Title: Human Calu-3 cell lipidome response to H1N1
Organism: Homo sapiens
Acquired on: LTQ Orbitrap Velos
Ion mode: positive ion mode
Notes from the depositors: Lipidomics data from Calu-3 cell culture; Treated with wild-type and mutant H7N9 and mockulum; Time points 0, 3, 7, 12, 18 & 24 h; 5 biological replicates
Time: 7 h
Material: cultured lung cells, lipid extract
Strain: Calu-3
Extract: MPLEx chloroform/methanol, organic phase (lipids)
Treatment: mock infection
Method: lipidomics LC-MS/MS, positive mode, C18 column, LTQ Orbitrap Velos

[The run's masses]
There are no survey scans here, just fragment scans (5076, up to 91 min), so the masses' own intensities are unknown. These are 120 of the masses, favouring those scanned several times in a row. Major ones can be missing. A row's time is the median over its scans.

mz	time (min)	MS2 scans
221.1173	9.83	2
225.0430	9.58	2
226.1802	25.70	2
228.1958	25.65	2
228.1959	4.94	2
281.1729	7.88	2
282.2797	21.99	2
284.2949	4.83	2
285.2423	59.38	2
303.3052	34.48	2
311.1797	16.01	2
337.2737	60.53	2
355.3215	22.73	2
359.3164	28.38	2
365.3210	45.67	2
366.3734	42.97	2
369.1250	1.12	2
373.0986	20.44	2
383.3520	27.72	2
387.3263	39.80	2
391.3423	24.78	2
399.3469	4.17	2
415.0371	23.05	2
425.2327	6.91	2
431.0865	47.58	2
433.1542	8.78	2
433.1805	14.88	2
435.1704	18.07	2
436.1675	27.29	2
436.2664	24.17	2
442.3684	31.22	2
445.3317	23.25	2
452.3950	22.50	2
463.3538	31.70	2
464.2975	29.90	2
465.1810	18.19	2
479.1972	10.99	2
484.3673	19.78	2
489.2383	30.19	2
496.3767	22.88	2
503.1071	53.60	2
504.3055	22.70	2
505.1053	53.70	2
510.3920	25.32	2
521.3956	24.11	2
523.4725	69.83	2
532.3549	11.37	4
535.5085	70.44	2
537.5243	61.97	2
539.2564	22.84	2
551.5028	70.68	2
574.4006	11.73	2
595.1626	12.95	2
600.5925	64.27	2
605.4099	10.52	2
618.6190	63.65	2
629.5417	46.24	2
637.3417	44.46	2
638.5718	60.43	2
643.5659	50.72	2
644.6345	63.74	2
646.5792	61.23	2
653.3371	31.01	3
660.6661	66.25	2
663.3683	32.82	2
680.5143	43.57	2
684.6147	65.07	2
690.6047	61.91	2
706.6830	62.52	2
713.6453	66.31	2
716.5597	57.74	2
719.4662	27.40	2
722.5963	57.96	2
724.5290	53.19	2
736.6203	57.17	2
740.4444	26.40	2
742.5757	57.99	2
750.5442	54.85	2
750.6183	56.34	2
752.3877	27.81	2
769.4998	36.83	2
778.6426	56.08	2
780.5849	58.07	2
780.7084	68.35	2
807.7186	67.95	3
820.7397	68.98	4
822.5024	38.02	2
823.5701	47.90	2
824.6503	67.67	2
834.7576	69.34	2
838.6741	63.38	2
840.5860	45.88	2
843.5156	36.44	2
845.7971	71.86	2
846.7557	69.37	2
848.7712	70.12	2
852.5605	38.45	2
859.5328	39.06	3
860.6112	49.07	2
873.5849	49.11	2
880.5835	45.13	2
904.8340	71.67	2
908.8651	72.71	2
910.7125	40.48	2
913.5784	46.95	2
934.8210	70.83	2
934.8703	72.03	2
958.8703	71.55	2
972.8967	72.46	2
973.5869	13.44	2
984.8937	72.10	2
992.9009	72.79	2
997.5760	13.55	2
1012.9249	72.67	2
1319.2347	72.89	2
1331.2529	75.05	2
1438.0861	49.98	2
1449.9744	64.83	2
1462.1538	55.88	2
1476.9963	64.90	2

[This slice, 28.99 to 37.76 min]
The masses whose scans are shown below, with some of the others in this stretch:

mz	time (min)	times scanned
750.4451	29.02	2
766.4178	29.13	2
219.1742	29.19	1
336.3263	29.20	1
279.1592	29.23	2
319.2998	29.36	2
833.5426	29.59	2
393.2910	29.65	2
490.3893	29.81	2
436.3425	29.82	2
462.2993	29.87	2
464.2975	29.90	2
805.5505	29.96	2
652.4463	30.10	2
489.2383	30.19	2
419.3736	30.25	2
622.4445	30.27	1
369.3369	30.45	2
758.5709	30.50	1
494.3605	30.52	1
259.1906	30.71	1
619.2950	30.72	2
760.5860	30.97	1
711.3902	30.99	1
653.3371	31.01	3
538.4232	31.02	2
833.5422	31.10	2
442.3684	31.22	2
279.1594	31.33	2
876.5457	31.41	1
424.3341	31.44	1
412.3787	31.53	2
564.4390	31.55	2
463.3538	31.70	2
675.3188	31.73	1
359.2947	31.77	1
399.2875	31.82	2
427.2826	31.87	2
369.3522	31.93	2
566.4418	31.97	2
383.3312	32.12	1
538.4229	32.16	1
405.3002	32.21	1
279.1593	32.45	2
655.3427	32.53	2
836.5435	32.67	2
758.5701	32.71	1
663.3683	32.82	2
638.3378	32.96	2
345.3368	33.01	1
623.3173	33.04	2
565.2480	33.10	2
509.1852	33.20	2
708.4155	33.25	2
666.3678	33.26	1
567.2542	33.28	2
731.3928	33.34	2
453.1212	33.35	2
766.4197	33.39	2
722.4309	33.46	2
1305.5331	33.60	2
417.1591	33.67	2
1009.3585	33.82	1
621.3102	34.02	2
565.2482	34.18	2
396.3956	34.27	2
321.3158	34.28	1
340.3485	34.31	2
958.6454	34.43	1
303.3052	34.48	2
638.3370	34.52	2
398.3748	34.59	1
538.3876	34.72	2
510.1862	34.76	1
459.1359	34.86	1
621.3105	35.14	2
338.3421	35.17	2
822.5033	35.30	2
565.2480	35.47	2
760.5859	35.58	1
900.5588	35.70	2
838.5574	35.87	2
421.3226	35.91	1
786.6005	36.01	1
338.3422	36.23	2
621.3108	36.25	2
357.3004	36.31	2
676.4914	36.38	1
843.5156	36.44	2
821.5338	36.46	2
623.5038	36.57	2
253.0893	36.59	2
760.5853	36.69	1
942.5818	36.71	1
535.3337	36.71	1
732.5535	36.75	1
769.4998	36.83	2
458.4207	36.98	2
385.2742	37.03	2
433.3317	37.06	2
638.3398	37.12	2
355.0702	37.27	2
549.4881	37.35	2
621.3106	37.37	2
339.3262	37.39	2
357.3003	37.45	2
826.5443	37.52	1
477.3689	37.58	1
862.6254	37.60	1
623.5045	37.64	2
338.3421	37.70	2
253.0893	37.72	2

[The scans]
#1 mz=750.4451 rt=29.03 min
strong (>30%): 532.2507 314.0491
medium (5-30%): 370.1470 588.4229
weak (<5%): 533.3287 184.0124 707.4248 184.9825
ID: Best ion formula, uncertain: C44H61N3NaO6+. This scan alone may not settle the call.

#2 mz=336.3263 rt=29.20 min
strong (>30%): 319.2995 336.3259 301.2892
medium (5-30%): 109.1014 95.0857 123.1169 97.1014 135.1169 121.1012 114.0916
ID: A weak lead: FA 22:2 amide, C22H41NO, [M+H]+.
Fragment ions:
- 95.0857 = C7H11+
- 97.1014 = C7H13+
- 109.1014 = C8H13+
- 114.0916 = C6H12NO+
- 121.1012 = C9H13+
- 123.1169 = C9H15+
- 135.1169 = C10H15+
- 301.2892 = C22H37+ loss of H2O + NH3
- 319.2995 = C22H39O+ loss of NH3
- 336.3259 = precursor

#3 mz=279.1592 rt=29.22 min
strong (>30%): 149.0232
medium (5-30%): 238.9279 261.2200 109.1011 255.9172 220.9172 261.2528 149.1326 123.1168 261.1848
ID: C16H23O4+; most likely C16H22O4 as [M+H]+. No structure assigned. Class: Benzene and substituted derivatives. This scan alone may not settle the call.
Fragment ions:
- 109.1011 = C8H13+ loss of C8H10O4
- 123.1168 = C9H15+ loss of C7H8O4
- 149.0232 = C8H5O3+ loss of C8H18O
- 149.1326 = C11H17+ loss of C5H6O4
Ranked candidates for C16H22O4 [M+H]+:
- Dibutyl phthalate, CCCCOC(=O)c1ccccc1C(=O)OCCCC 0.27
- Octyl hydrogen phthalate, CCCCCCCCOC(=O)c1ccccc1C(=O)O 0.03
- Diisobutyl phthalate, CC(C)COC(=O)c1ccccc1C(=O)OCC(C)C 0.03
- none of these 0.67

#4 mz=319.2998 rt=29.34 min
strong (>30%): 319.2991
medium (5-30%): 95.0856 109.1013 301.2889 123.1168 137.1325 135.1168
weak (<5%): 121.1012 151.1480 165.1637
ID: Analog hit: FA 18:2 | [M+H-H2O]+ | delta +56.0626 | +C4H8. Ion formula C22H39O+. Reads as C4H8 more (longer chain). The formula is firmer than the structure.
Fragment ions:
- 95.0856 = C7H11+
- 109.1013 = C8H13+
- 121.1012 = C9H13+ loss of C13H26O
- 123.1168 = C9H15+ loss of C13H24O
- 135.1168 = C10H15+ loss of C12H24O
- 137.1325 = C10H17+ loss of C12H22O
- 151.1480 = C11H19+ loss of C11H20O
- 165.1637 = C12H21+ loss of C10H18O
- 301.2889 = C22H37+ loss of H2O
- 319.2991 = precursor

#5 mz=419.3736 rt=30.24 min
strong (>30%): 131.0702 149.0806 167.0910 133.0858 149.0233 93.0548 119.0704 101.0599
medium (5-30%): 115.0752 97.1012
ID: C24H51O5+; most likely C24H50O5 as [M+H]+. No structure assigned.
Fragment ions:
- 93.0548 = C3H9O3+
- 97.1012 = C7H13+
- 101.0599 = C5H9O2+
- 115.0752 = C6H11O2+
- 119.0704 = C5H11O3+
- 131.0702 = C6H11O3+
- 149.0806 = C6H13O4+
- 167.0910 = C6H15O5+
Ranked candidates for C24H50O5 [M+H]+:
- CC(C)CCCCCCCCCCCCCCCOCC(O)COCC(O)CO 0.17
- CCCCCCC(C)CCCCCCCCCCOCC(O)COCC(O)CO 0.10
- 3-(2-hydroxy-3-octadecoxypropoxy)propane-1,2-diol, CCCCCCCCCCCCCCCCCCOCC(O)COCC(O)CO 0.08
- none of these 0.65

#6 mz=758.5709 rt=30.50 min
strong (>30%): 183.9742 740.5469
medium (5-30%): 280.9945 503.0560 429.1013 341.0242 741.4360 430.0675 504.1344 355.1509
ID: Best ion formula, uncertain: C42H81NO8P+. Much of the strong signal is not assigned to this ion.

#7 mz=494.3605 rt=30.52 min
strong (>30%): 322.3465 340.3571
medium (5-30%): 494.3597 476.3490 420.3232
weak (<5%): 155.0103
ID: Lipid LPE O-20:1 (C25H52NO6P, [M+H]+); chains and positions are not fixed.
Fragment ions:
- 155.0103 = C3H8O5P+
- 322.3465 = C22H44N+ loss of C3H9O6P
- 340.3571 = C22H46NO+ loss of C3H7O5P
- 420.3232 = C22H47NO4P+ loss of C3H6O2
- 476.3490 = C25H51NO5P+ loss of H2O
- 494.3597 = precursor

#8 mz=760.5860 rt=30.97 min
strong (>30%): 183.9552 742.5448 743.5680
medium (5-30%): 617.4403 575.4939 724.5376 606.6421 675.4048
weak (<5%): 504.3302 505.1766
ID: Ion formula C42H83NO8P+; adduct and structure open.

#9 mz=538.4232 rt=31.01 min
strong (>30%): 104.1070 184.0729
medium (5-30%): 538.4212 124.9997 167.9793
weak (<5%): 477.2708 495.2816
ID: Ion formula C28H61NO6P+; adduct and structure open.
Fragment ions:
- 104.1070 = C5H14NO+
- 124.9997 = C2H6O4P+
- 184.0729 = C5H15NO4P+
- 538.4212 = precursor

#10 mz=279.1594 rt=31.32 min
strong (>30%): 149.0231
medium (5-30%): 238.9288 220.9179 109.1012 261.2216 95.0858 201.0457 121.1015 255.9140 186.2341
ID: C16H23O4+; most likely C16H22O4 as [M+H]+. No structure assigned. Class: Benzene and substituted derivatives.
Fragment ions:
- 95.0858 = C7H11+ loss of C9H12O4
- 109.1012 = C8H13+ loss of C8H10O4
- 121.1015 = C9H13+ loss of C7H10O4
- 149.0231 = C8H5O3+ loss of C8H18O

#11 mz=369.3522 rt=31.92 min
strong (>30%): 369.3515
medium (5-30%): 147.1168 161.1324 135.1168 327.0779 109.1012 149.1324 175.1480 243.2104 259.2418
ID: Ion formula C27H45+; adduct and structure open.
Fragment ions:
- 109.1012 = C8H13+
- 135.1168 = C10H15+
- 147.1168 = C11H15+
- 149.1324 = C11H17+
- 161.1324 = C12H17+
- 175.1480 = C13H19+ loss of C14H26
- 243.2104 = C18H27+ loss of C9H18
- 259.2418 = C19H31+ loss of C8H14
- 369.3515 = precursor

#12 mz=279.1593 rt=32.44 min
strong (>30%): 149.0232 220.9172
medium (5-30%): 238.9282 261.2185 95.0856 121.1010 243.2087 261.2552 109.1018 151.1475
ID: C16H23O4+; most likely C16H22O4 as [M+H]+. No structure assigned. Class: Benzene and substituted derivatives.
Fragment ions:
- 95.0856 = C7H11+ loss of C9H12O4
- 109.1018 = C8H13+ loss of C8H10O4
- 121.1010 = C9H13+ loss of C7H10O4
- 149.0232 = C8H5O3+ loss of C8H18O
- 151.1475 = C11H19+ loss of C5H4O4

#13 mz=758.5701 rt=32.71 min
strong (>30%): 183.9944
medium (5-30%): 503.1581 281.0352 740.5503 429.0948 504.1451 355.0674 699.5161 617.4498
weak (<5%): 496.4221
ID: Best ion formula, uncertain: C42H81NO8P+.

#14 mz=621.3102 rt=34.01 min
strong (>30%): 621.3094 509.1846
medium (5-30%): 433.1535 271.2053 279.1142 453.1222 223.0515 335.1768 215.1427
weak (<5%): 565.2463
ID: C33H51O7P2+; most likely C33H50O7P2 as [M+H]+. No structure assigned. Class: Benzene and substituted derivatives.
Fragment ions:
- 215.1427 = C15H19O+
- 223.0515 = C11H12O3P+
- 271.2053 = C19H27O+
- 279.1142 = C15H20O3P+
- 335.1768 = C19H28O3P+
- 433.1535 = C19H31O7P2+ loss of C14H20
- 453.1222 = C21H27O7P2+ loss of C12H24
- 509.1846 = C25H35O7P2+ loss of C8H16
- 565.2463 = C29H43O7P2+ loss of C4H8
- 621.3094 = precursor

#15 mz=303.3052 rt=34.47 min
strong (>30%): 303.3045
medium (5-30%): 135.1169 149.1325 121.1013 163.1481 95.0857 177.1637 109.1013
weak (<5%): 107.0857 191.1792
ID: Ion formula C22H39+; adduct and structure open.
Fragment ions:
- 95.0857 = C7H11+
- 107.0857 = C8H11+ loss of C14H28
- 109.1013 = C8H13+ loss of C14H26
- 121.1013 = C9H13+ loss of C13H26
- 135.1169 = C10H15+ loss of C12H24
- 149.1325 = C11H17+ loss of C11H22
- 163.1481 = C12H19+ loss of C10H20
- 177.1637 = C13H21+ loss of C9H18
- 191.1792 = C14H23+ loss of C8H16
- 303.3045 = precursor
Ranked candidates for C22H38 [M+H]+:
- CCC=CCC=CCC=CCC=CCCCCCCCCC (in silico) 0.11
- none of these 0.89

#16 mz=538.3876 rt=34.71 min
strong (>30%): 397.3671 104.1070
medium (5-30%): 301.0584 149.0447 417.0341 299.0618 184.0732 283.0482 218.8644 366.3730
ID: Ion formula C27H57NO7P+; adduct and structure open.
Fragment ions:
- 104.1070 = C5H14NO+
- 184.0732 = C5H15NO4P+
- 366.3730 = C24H48NO+ loss of C3H9O6P
- 397.3671 = C25H49O3+ loss of C2H8NO4P

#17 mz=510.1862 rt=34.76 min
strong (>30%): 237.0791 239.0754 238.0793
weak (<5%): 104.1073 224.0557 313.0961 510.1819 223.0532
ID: Level 4: C25H22F3N7O2 | [M+H]+.
Fragment ions:
- 104.1073 = C5H14NO+
- 237.0791 = C10H10FN4O2+
- 239.0754 = C7H10F3N4O2+
- 510.1819 = precursor

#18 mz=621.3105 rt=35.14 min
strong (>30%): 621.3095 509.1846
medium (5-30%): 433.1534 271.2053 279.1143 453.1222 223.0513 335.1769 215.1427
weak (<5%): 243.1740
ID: C33H51O7P2+; most likely C33H50O7P2 as [M+H]+. No structure assigned.
Fragment ions:
- 215.1427 = C15H19O+
- 223.0513 = C11H12O3P+
- 243.1740 = C17H23O+
- 271.2053 = C19H27O+
- 279.1143 = C15H20O3P+
- 335.1769 = C19H28O3P+
- 433.1534 = C19H31O7P2+ loss of C14H20
- 453.1222 = C21H27O7P2+ loss of C12H24
- 509.1846 = C25H35O7P2+ loss of C8H16
- 621.3095 = precursor

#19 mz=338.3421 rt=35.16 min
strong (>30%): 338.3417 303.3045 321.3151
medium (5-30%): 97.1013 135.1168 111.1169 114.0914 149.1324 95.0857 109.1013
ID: C22H44NO+; most likely C22H43NO as [M+H]+. No structure assigned. Class: Fatty Acyls.
Fragment ions:
- 95.0857 = C7H11+
- 97.1013 = C7H13+
- 109.1013 = C8H13+
- 111.1169 = C8H15+
- 114.0914 = C6H12NO+
- 135.1168 = C10H15+
- 149.1324 = C11H17+
- 303.3045 = C22H39+ loss of H2O + NH3
- 321.3151 = C22H41O+ loss of NH3
- 338.3417 = precursor

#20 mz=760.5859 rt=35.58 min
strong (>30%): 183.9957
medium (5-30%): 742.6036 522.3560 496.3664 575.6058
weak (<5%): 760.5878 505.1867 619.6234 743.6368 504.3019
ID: Ion formula C42H83NO8P+; adduct and structure open. Class: Glycerophospholipids.
Fragment ions:
- 522.3560 = C26H53NO7P+
- 760.5878 = precursor

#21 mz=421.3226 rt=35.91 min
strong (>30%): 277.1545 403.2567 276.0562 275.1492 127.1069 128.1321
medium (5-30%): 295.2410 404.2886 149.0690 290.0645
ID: No formula scored well. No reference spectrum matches.

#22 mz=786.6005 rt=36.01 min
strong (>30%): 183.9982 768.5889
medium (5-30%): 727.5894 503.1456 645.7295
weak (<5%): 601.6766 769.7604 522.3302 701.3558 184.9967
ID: Best ion formula, uncertain: C44H85NO8P+.

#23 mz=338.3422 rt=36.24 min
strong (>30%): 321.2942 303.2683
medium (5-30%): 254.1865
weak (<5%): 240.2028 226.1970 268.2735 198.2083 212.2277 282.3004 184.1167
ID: Ion formula C22H44NO+; adduct and structure open. This scan alone may not settle the call. Much of the strong signal is not assigned to this ion.

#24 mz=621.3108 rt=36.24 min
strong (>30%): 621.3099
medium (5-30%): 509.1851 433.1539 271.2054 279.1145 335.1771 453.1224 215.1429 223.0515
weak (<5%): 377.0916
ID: C33H51O7P2+; most likely C33H50O7P2 as [M+H]+. No structure assigned. Class: Benzene and substituted derivatives.
Fragment ions:
- 215.1429 = C15H19O+
- 223.0515 = C11H12O3P+
- 271.2054 = C19H27O+
- 279.1145 = C15H20O3P+
- 335.1771 = C19H28O3P+
- 377.0916 = C15H23O7P2+
- 433.1539 = C19H31O7P2+ loss of C14H20
- 453.1224 = C21H27O7P2+ loss of C12H24
- 509.1851 = C25H35O7P2+ loss of C8H16
- 621.3099 = precursor

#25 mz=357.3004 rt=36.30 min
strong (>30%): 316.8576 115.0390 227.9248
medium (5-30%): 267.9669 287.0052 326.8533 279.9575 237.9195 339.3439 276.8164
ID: Best ion formula, uncertain: C21H41O4+. Much of the strong signal is not assigned to this ion.

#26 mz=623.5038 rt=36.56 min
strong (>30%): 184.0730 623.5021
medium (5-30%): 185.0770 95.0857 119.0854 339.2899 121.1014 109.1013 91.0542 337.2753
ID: Ranked ion formulas (unconfirmed): C41H67O4+, score 0.60. The first would be C41H66O4 as [M+H]+. Assuming C41H67O4+: fragments: 339.2899 C21H39O3+, 121.1014 C9H13+, 119.0854 C9H11+, 109.1013 C8H13+, 95.0857 C7H11+, 91.0542 C7H7+. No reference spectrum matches.

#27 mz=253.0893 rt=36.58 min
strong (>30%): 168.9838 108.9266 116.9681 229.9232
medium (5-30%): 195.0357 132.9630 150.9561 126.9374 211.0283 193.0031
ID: No formula scored well. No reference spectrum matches.

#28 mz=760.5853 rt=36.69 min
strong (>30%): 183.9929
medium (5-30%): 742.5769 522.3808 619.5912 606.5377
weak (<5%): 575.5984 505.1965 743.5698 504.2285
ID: Ion formula C42H83NO8P+; adduct and structure open.
Fragment ions:
- 183.9929 = C7H5O4P+•
- 742.5769 = C42H81NO7P+ loss of H2O

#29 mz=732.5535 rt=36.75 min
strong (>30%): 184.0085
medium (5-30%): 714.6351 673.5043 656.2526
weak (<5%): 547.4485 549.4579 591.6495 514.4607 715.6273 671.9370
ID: Best ion formula, uncertain: C40H79NO8P+.

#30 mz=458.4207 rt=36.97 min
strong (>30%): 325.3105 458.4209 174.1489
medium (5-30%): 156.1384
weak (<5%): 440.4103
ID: Ion formula C27H56NO4+; adduct and structure open. Class: Fatty Acyls.
Fragment ions:
- 156.1384 = C9H18NO+
- 174.1489 = C9H20NO2+
- 325.3105 = C21H41O2+ loss of C6H15NO2
- 440.4103 = C27H54NO3+ loss of H2O
- 458.4209 = precursor

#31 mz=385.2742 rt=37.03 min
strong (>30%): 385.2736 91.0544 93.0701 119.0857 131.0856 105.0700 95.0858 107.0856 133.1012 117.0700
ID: Ion formula C25H37O3+; adduct and structure open.
Fragment ions:
- 91.0544 = C7H7+
- 93.0701 = C7H9+
- 95.0858 = C7H11+
- 105.0700 = C8H9+
- 107.0856 = C8H11+
- 117.0700 = C9H9+
- 119.0857 = C9H11+
- 131.0856 = C10H11+
- 133.1012 = C10H13+
- 385.2736 = precursor

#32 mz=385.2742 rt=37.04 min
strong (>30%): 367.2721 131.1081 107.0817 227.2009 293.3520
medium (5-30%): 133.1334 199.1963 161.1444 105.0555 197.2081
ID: Best ion formula, uncertain: C25H37O3+.

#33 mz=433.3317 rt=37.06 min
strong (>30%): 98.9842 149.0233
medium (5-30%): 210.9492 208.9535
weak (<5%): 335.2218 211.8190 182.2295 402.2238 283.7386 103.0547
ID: Best ion formula, uncertain: C27H45O4+. Much of the strong signal is not assigned to this ion.

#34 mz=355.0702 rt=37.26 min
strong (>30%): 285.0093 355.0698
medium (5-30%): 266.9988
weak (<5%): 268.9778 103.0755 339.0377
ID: Likely siloxane background ion.

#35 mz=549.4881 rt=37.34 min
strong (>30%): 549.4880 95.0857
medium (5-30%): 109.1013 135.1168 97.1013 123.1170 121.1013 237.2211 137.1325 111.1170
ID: C35H65O4+; most likely C35H66O5 as [M+H-H2O]+. No structure assigned. Class: Glycerolipids.
Fragment ions:
- 95.0857 = C7H11+
- 97.1013 = C7H13+
- 109.1013 = C8H13+
- 111.1170 = C8H15+
- 121.1013 = C9H13+
- 123.1170 = C9H15+
- 135.1168 = C10H15+
- 137.1325 = C10H17+
- 237.2211 = C16H29O+
- 549.4880 = precursor

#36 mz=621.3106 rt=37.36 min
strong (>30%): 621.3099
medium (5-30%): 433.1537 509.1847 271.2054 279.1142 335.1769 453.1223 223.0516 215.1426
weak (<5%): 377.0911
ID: C33H51O7P2+; most likely C33H50O7P2 as [M+H]+. No structure assigned. Class: Benzene and substituted derivatives.
Fragment ions:
- 215.1426 = C15H19O+
- 223.0516 = C11H12O3P+
- 271.2054 = C19H27O+
- 279.1142 = C15H20O3P+
- 335.1769 = C19H28O3P+
- 377.0911 = C15H23O7P2+
- 433.1537 = C19H31O7P2+ loss of C14H20
- 453.1223 = C21H27O7P2+ loss of C12H24
- 509.1847 = C25H35O7P2+ loss of C8H16
- 621.3099 = precursor

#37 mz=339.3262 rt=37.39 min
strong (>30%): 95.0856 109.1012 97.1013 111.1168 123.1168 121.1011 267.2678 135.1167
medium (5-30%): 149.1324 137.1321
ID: Ion formula C22H43O2+; adduct and structure open.
Fragment ions:
- 95.0856 = C7H11+
- 97.1013 = C7H13+
- 109.1012 = C8H13+
- 111.1168 = C8H15+
- 121.1011 = C9H13+
- 123.1168 = C9H15+
- 135.1167 = C10H15+
- 137.1321 = C10H17+
- 149.1324 = C11H17+
- 267.2678 = C18H35O+ loss of C4H8O

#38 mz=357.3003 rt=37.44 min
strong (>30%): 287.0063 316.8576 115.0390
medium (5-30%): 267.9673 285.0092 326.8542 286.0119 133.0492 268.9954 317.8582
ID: Best ion formula, uncertain: C21H41O4+.

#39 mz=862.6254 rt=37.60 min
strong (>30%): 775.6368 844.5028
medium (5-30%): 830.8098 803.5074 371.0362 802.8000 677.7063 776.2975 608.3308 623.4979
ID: Best ion formula, uncertain: C46H88NO13+. This scan alone may not settle the call.

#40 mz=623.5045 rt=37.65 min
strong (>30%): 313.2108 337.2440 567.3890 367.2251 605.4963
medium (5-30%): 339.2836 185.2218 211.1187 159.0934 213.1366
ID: Ion formula C41H67O4+; adduct and structure open. This scan alone may not settle the call.

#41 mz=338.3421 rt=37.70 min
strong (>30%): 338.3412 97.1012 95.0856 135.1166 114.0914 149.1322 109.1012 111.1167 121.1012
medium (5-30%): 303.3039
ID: C22H44NO+; most likely C22H43NO as [M+H]+. No structure assigned.
Fragment ions:
- 95.0856 = C7H11+
- 97.1012 = C7H13+
- 109.1012 = C8H13+
- 111.1167 = C8H15+
- 114.0914 = C6H12NO+
- 121.1012 = C9H13+
- 135.1166 = C10H15+
- 149.1322 = C11H17+
- 303.3039 = C22H39+ loss of H2O + NH3
- 338.3412 = precursor

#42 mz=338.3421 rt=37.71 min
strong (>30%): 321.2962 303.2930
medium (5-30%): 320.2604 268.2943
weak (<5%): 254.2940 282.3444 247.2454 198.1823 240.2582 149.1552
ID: Ion formula C22H44NO+; adduct and structure open. This scan alone may not settle the call. Much of the strong signal is not assigned to this ion.

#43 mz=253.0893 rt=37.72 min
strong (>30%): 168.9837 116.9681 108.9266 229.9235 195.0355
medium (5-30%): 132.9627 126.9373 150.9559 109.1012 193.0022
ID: Low-mass fragments fit 109.1012 C8H13+. No formula scored well. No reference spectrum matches.

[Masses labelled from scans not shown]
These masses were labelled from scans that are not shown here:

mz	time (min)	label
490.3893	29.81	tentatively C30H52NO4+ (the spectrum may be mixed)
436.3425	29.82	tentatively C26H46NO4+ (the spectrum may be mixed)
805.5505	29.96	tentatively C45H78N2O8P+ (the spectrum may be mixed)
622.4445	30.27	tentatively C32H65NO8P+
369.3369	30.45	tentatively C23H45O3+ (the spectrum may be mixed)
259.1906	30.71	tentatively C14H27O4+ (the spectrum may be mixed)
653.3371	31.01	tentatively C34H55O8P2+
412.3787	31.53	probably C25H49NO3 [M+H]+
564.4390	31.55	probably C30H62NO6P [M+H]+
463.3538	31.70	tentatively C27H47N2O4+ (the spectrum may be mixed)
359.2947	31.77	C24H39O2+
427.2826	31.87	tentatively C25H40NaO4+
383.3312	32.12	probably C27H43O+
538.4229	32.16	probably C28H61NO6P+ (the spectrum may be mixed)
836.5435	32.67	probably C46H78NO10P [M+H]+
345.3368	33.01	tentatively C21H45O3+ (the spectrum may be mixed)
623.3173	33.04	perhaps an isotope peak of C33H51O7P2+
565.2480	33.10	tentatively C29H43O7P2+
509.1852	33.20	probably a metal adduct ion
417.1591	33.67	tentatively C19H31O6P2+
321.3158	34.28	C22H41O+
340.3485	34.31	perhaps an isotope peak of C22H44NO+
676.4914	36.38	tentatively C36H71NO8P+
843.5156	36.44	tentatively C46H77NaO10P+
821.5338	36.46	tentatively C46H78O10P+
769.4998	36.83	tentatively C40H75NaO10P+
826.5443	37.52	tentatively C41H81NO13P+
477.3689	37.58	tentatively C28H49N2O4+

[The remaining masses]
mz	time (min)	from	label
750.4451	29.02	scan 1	tentatively C44H61N3NaO6+
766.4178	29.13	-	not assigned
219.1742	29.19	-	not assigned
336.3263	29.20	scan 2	tentatively FA 22:2 amide, C22H41NO [M+H]+, usually a lab contaminant
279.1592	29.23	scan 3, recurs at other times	probably C16H22O4 [M+H]+ (perhaps background, or a peak's tail)
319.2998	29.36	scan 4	C22H39O+
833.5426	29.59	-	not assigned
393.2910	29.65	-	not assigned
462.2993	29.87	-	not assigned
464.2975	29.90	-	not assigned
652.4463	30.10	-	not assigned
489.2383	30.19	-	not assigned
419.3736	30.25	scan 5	probably C24H50O5 [M+H]+
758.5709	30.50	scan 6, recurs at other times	tentatively C42H81NO8P+ (the spectrum may be mixed) (perhaps background, or a peak's tail)
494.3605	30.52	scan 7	LPE O-20:1, C25H52NO6P [M+H]+
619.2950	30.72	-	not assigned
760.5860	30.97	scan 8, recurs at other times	C42H83NO8P+ (perhaps background, or a peak's tail)
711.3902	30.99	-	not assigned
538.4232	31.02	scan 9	C28H61NO6P+
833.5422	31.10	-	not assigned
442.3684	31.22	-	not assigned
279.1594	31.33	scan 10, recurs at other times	probably C16H22O4 [M+H]+ (perhaps background, or a peak's tail)
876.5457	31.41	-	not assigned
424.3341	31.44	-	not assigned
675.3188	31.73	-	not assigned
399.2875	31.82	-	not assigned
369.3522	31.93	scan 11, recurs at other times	C27H45+ (perhaps background, or a peak's tail)
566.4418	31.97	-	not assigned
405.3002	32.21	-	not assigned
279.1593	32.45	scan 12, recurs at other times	probably C16H22O4 [M+H]+ (perhaps background, or a peak's tail)
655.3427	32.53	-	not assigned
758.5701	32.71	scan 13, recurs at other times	tentatively C42H81NO8P+ (perhaps background, or a peak's tail)
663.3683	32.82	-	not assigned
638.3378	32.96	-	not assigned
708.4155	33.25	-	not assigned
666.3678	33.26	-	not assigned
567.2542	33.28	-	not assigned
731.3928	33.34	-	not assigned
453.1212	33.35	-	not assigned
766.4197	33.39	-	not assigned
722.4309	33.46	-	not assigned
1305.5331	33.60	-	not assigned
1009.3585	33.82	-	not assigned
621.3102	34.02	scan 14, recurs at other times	probably C33H50O7P2 [M+H]+ (perhaps background, or a peak's tail)
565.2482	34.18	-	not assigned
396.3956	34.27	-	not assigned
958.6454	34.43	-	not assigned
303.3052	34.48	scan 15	C22H39+
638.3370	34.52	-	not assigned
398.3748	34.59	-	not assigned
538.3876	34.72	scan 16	C27H57NO7P+
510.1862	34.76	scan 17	probably C25H22F3N7O2 [M+H]+
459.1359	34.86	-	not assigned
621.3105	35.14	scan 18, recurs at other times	probably C33H50O7P2 [M+H]+ (perhaps background, or a peak's tail)
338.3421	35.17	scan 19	probably C22H43NO [M+H]+
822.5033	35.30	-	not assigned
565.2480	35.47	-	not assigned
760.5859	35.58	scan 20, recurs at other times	C42H83NO8P+ (perhaps background, or a peak's tail)
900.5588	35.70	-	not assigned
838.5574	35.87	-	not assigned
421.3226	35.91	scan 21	not assigned
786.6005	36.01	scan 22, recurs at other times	tentatively C44H85NO8P+ (perhaps background, or a peak's tail)
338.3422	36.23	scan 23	probably C22H44NO+ (the spectrum may be mixed)
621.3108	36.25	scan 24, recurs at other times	probably C33H50O7P2 [M+H]+ (perhaps background, or a peak's tail)
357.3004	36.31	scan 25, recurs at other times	tentatively C21H41O4+ (the spectrum may be mixed) (perhaps background, or a peak's tail)
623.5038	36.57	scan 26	not assigned
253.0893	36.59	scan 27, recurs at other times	not assigned (perhaps background, or a peak's tail)
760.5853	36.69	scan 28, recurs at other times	C42H83NO8P+ (perhaps background, or a peak's tail)
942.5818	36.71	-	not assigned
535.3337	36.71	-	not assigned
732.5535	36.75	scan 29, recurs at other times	tentatively C40H79NO8P+ (perhaps background, or a peak's tail)
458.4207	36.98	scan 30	C27H56NO4+
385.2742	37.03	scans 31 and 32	C25H37O3+
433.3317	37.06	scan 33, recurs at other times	tentatively C27H45O4+ (the spectrum may be mixed) (perhaps background, or a peak's tail)
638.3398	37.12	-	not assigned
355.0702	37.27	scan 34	probably a siloxane background ion
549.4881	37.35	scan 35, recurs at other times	probably C35H66O5 [M+H-H2O]+ (perhaps background, or a peak's tail)
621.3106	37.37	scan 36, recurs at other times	probably C33H50O7P2 [M+H]+ (perhaps background, or a peak's tail)
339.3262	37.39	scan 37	C22H43O2+
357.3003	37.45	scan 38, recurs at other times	tentatively C21H41O4+ (perhaps background, or a peak's tail)
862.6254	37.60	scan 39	tentatively C46H88NO13+
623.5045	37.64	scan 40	probably C41H67O4+
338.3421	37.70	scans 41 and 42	probably C22H43NO [M+H]+
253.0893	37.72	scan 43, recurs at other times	not assigned (perhaps background, or a peak's tail)